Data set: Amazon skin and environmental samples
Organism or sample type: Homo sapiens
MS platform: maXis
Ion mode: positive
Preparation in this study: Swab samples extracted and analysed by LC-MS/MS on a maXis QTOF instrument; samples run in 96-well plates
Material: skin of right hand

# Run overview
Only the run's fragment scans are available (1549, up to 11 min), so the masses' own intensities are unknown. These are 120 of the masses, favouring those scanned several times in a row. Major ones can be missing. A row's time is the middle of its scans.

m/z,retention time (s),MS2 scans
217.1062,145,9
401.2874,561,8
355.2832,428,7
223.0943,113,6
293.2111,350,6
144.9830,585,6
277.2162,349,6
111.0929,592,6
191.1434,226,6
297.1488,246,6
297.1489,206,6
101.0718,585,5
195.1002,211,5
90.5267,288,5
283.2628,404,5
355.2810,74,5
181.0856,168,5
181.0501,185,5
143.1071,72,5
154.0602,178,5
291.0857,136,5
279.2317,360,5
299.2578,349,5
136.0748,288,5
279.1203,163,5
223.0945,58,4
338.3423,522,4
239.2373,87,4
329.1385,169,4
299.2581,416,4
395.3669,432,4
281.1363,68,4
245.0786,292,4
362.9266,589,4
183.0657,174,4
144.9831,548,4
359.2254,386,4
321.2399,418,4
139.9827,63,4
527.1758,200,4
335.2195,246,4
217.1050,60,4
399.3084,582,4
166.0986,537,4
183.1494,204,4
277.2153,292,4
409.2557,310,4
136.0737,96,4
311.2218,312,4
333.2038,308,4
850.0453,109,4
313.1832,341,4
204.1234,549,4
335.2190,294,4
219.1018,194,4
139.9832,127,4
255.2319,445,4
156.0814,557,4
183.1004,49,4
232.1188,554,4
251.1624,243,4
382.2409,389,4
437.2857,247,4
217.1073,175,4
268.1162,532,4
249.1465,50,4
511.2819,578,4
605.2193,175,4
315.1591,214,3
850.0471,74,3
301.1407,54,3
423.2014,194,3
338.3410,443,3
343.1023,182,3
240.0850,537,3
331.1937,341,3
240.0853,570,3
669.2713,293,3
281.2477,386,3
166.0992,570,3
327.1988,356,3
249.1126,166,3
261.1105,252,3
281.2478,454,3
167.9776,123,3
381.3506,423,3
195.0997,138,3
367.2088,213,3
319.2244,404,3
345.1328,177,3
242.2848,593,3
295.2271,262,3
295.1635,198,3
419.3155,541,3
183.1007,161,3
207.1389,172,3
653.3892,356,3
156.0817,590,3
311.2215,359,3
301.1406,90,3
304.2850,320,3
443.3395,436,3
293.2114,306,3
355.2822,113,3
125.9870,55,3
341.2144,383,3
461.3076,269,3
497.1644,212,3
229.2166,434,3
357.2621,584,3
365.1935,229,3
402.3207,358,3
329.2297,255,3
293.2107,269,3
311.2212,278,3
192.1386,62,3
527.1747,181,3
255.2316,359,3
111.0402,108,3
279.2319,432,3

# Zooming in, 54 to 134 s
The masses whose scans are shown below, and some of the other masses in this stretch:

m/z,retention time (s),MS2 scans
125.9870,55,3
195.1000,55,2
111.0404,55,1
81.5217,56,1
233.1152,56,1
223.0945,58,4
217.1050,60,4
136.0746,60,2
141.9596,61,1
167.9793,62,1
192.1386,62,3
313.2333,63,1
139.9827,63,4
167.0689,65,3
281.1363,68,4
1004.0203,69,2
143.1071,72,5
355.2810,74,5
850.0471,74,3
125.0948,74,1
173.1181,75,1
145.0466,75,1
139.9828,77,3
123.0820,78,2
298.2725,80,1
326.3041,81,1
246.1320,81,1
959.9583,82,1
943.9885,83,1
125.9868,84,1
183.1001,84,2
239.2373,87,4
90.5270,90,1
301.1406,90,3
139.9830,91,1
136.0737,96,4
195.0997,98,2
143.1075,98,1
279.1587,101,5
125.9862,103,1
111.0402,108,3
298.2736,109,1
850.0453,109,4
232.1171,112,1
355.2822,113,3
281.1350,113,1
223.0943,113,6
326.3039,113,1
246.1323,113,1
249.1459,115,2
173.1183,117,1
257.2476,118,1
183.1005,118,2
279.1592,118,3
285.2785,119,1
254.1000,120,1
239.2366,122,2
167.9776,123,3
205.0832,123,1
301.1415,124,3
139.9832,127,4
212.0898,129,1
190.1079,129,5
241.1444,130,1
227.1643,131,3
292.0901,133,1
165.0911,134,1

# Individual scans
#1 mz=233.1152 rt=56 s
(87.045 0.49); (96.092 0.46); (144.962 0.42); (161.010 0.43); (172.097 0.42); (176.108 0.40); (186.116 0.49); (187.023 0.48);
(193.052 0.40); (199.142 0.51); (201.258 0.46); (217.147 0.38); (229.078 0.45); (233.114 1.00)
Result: Tentative composition C12H18NaO3+. This ion alone may not settle the call. Much of the strong signal is not assigned to this ion.

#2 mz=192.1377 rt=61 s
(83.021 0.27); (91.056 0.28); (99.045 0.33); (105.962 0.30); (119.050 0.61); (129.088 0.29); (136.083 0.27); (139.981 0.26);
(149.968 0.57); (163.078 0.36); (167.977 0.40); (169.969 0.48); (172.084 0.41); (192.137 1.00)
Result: Tentative composition C12H18NO+. This scan alone may not settle the call. Much of the strong signal is not assigned to this ion.

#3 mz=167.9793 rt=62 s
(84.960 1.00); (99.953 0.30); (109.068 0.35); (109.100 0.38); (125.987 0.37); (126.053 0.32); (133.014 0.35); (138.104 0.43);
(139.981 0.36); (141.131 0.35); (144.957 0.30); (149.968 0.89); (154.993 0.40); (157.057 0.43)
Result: Neutral losses: H2O to 149.968.

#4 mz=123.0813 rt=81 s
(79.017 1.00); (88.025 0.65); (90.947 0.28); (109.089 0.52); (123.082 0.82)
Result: Ion formula C8H11O+; adduct and structure open. This scan alone may not settle the call.

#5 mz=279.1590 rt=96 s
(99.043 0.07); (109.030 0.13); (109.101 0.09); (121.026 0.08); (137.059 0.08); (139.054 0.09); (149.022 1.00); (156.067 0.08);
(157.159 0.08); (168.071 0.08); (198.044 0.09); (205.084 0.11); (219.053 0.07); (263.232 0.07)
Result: Ion C16H23O4+, likely [M+H]+ of C16H22O4; structure open. Class: Benzene and substituted derivatives.
Assigned peaks: m/z 109.101 C8H13+; m/z 137.059 C8H9O2+; m/z 139.054 C11H7+; m/z 149.022 C8H5O3+
Candidates for C16H22O4 [M+H]+, with the chance of each: 19% Dibutyl phthalate, CCCCOC(=O)c1ccccc1C(=O)OCCCC; 4% Diisobutyl phthalate, CC(C)COC(=O)c1ccccc1C(=O)OCC(C)C; 3% Octyl hydrogen phthalate, CCCCCCCCOC(=O)c1ccccc1C(=O)O; 74% none of these

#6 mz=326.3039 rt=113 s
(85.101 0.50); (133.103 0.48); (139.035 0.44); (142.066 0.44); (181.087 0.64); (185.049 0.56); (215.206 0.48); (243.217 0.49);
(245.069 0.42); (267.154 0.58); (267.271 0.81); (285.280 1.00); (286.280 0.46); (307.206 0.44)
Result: Tentative composition C20H40NO2+. This scan alone may not settle the call. Much of the strong signal is not assigned to this ion.

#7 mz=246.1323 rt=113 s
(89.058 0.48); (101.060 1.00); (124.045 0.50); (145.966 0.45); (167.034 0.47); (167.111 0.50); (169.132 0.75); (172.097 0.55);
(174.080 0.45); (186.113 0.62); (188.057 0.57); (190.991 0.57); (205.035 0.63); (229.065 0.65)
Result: Tentative composition C11H20NO5+. The call may need more than this one scan. Much of the strong signal is not assigned to this ion.

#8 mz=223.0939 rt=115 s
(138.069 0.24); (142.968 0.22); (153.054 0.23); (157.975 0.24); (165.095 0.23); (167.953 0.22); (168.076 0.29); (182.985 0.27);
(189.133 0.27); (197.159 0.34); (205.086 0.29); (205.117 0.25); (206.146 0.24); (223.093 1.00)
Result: Tentative composition C10H16NaO4+. This scan alone may not settle the call. Much of the strong signal is not assigned to this ion.

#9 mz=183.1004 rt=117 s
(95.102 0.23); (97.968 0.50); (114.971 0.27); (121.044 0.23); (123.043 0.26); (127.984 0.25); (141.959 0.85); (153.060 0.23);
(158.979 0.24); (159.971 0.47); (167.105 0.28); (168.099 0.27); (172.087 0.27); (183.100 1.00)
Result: Tentative composition C8H16NaO3+. This scan alone may not settle the call. Much of the strong signal is not assigned to this ion.

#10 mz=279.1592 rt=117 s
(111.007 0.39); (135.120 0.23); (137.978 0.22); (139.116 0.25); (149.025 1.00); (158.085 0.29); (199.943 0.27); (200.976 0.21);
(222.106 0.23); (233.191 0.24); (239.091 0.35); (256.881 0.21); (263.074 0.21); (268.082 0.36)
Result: Tentative composition C16H23O4+. Much of the strong signal is not assigned to this ion.

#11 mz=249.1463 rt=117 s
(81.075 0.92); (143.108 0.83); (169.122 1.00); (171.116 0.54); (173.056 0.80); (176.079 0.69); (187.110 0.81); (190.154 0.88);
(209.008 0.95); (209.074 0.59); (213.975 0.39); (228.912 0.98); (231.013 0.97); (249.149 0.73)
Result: Ion formula C13H22NaO3+; adduct and structure open. This ion alone may not settle the call.

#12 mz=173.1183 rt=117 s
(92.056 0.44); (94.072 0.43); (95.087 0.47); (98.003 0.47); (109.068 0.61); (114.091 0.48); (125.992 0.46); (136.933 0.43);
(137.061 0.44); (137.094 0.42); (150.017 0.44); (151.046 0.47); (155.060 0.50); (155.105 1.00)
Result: Tentative composition C9H17O3+. This scan alone may not settle the call. Much of the strong signal is not assigned to this ion.

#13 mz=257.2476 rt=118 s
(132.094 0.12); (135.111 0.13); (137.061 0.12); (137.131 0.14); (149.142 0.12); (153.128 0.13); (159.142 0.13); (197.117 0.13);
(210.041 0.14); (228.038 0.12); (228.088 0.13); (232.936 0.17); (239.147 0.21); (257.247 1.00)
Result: Tentative composition C16H33O2+. Much of the strong signal is not assigned to this ion.

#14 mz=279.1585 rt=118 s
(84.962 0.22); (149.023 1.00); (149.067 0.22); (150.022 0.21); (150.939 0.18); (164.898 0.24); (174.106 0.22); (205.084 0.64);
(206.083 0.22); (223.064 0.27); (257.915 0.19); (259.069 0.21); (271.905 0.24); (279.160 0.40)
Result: Ion C16H23O4+, likely [M+H]+ of C16H22O4; structure open. Much of the strong signal is not assigned to this ion.

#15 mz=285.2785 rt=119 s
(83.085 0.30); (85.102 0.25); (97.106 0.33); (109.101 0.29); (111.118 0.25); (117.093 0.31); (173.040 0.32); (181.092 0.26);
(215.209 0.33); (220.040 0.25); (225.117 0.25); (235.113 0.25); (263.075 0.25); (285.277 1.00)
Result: Tentative composition C18H37O2+. Much of the strong signal is not assigned to this ion.

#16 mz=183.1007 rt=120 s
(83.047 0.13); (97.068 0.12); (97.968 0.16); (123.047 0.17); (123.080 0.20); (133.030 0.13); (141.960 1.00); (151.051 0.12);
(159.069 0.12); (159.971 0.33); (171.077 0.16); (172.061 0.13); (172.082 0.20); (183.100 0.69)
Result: Ion formula C10H15O3+; adduct and structure open. This scan alone may not settle the call. Much of the strong signal is not assigned to this ion.

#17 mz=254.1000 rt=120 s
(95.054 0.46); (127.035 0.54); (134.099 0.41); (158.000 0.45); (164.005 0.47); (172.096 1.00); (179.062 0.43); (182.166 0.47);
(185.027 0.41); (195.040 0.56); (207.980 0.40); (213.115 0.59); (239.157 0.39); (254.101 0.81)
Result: Tentative composition C10H17NNaO5+. This ion alone may not settle the call. Much of the strong signal is not assigned to this ion.

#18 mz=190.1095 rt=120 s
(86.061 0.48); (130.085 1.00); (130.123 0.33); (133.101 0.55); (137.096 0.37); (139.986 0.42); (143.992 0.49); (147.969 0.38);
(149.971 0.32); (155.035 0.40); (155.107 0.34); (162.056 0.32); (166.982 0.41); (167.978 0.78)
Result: By mass alone: 133.101 C10H13+.

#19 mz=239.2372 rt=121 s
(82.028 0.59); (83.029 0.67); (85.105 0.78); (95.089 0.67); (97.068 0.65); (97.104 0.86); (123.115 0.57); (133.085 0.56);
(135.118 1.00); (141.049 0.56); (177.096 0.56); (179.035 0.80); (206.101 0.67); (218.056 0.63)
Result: Tentative composition C16H31O+. Much of the strong signal is not assigned to this ion.

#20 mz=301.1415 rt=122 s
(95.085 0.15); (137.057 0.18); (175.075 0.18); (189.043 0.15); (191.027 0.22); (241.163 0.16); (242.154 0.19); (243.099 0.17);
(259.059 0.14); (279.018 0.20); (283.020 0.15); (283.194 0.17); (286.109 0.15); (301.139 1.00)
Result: By mass alone: 95.085 C7H11+.

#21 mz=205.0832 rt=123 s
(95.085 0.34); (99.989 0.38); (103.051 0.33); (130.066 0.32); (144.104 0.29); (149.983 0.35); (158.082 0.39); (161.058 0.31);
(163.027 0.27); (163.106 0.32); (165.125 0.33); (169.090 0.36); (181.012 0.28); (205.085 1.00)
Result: By mass alone: 158.082 C7H12NO3+, 95.085 C7H11+.

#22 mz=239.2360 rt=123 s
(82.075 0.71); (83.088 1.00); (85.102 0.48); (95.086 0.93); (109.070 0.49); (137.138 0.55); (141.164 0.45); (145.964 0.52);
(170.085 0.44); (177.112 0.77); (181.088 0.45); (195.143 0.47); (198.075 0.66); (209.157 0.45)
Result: Ion formula C16H31O+; adduct and structure open. This scan alone may not settle the call. Much of the strong signal is not assigned to this ion.

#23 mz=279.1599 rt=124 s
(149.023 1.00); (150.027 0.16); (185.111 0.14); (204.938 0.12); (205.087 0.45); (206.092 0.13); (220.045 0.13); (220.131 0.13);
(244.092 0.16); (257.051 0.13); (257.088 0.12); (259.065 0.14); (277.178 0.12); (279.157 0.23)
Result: Tentatively Dibutyl phthalate, CCCCOC(=O)c1ccccc1C(=O)OCCCC or a related isomer (C16H22O4, [M+H]+).

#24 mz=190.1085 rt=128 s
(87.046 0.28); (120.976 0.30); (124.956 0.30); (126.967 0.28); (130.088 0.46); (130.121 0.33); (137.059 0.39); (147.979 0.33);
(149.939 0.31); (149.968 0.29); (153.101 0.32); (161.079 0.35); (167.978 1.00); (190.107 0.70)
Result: Tentative composition C8H16NO4+. This scan alone may not settle the call. Much of the strong signal is not assigned to this ion.

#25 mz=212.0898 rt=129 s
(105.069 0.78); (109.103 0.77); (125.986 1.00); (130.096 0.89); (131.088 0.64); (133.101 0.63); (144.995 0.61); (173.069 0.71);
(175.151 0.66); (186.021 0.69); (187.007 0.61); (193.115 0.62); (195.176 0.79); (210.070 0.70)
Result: Tentative composition C8H15NNaO4+. This ion alone may not settle the call. Much of the strong signal is not assigned to this ion.

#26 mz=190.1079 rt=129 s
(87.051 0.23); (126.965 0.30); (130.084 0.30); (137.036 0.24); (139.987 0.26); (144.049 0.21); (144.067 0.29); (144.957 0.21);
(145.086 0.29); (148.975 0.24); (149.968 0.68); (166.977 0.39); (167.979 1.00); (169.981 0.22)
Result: Tentative composition C8H16NO4+. Much of the strong signal is not assigned to this ion.

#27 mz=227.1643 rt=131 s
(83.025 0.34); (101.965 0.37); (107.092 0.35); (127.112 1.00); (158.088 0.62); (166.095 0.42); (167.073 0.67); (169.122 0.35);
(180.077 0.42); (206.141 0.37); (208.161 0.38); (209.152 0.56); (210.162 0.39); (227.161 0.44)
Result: Ion formula C13H23O3+; adduct and structure open. Much of the strong signal is not assigned to this ion.

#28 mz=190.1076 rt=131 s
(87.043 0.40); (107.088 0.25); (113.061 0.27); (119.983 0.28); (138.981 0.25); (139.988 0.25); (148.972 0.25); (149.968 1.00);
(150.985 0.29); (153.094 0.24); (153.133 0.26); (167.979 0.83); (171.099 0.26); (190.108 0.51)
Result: Tentative composition C8H16NO4+. Much of the strong signal is not assigned to this ion.

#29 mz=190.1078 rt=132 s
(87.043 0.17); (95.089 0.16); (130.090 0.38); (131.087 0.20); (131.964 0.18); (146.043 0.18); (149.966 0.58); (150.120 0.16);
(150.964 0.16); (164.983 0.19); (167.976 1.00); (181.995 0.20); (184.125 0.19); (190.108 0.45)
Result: Tentative composition C8H16NO4+. Much of the strong signal is not assigned to this ion.

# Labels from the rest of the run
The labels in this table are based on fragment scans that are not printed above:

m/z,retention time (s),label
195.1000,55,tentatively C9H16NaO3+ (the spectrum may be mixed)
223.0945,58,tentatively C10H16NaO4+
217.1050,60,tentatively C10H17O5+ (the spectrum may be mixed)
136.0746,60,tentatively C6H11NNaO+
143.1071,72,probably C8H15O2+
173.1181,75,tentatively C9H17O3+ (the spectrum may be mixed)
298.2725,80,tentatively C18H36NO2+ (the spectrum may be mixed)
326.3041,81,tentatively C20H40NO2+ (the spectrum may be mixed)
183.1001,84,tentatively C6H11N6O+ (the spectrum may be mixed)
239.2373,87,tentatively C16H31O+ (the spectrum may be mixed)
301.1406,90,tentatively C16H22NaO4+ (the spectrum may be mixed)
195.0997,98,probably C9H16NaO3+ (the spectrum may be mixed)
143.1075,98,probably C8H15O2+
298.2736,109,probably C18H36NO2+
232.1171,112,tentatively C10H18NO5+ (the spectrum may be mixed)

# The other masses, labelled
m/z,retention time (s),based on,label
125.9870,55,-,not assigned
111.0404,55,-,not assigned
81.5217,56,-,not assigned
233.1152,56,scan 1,tentatively C12H18NaO3+ (the spectrum may be mixed)
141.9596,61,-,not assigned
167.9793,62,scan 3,not assigned
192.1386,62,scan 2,tentatively C12H18NO+ (the spectrum may be mixed)
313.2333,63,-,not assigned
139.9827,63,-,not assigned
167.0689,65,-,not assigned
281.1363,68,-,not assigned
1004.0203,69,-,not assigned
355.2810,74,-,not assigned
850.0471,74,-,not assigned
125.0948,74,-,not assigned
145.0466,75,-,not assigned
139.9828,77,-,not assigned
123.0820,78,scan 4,probably C8H11O+
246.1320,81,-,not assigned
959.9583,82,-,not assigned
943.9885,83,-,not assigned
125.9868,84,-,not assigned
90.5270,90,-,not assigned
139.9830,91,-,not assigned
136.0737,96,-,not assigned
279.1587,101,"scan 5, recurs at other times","probably C16H22O4 [M+H]+ (perhaps background, or a peak's tail)"
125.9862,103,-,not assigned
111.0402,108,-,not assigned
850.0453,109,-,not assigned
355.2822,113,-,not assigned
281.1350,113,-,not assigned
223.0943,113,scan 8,tentatively C10H16NaO4+ (the spectrum may be mixed)
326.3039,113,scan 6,tentatively C20H40NO2+ (the spectrum may be mixed)
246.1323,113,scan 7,tentatively C11H20NO5+ (the spectrum may be mixed)
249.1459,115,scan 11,probably C13H22NaO3+
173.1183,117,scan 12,tentatively C9H17O3+ (the spectrum may be mixed)
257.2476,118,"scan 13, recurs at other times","tentatively C16H33O2+ (the spectrum may be mixed) (perhaps background, or a peak's tail)"
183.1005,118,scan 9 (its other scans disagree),tentatively C8H16NaO3+ (the spectrum may be mixed)
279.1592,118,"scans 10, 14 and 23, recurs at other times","tentatively Dibutyl phthalate or an isomer, C16H22O4 [M+H]+, usually a lab contaminant (perhaps background, or a peak's tail)"
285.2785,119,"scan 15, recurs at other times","tentatively C18H37O2+ (the spectrum may be mixed) (perhaps background, or a peak's tail)"
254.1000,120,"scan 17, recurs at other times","tentatively C10H17NNaO5+ (the spectrum may be mixed) (perhaps background, or a peak's tail)"
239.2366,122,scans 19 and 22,tentatively C16H31O+ (the spectrum may be mixed)
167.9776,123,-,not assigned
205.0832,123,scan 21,not assigned
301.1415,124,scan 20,not assigned
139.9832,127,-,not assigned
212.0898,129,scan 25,tentatively C8H15NNaO4+ (the spectrum may be mixed)
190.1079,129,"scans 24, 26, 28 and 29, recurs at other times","tentatively C8H16NO4+ (the spectrum may be mixed) (perhaps background, or a peak's tail)"
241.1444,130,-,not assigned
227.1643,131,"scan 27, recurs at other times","probably C13H23O3+ (the spectrum may be mixed) (perhaps background, or a peak's tail)"
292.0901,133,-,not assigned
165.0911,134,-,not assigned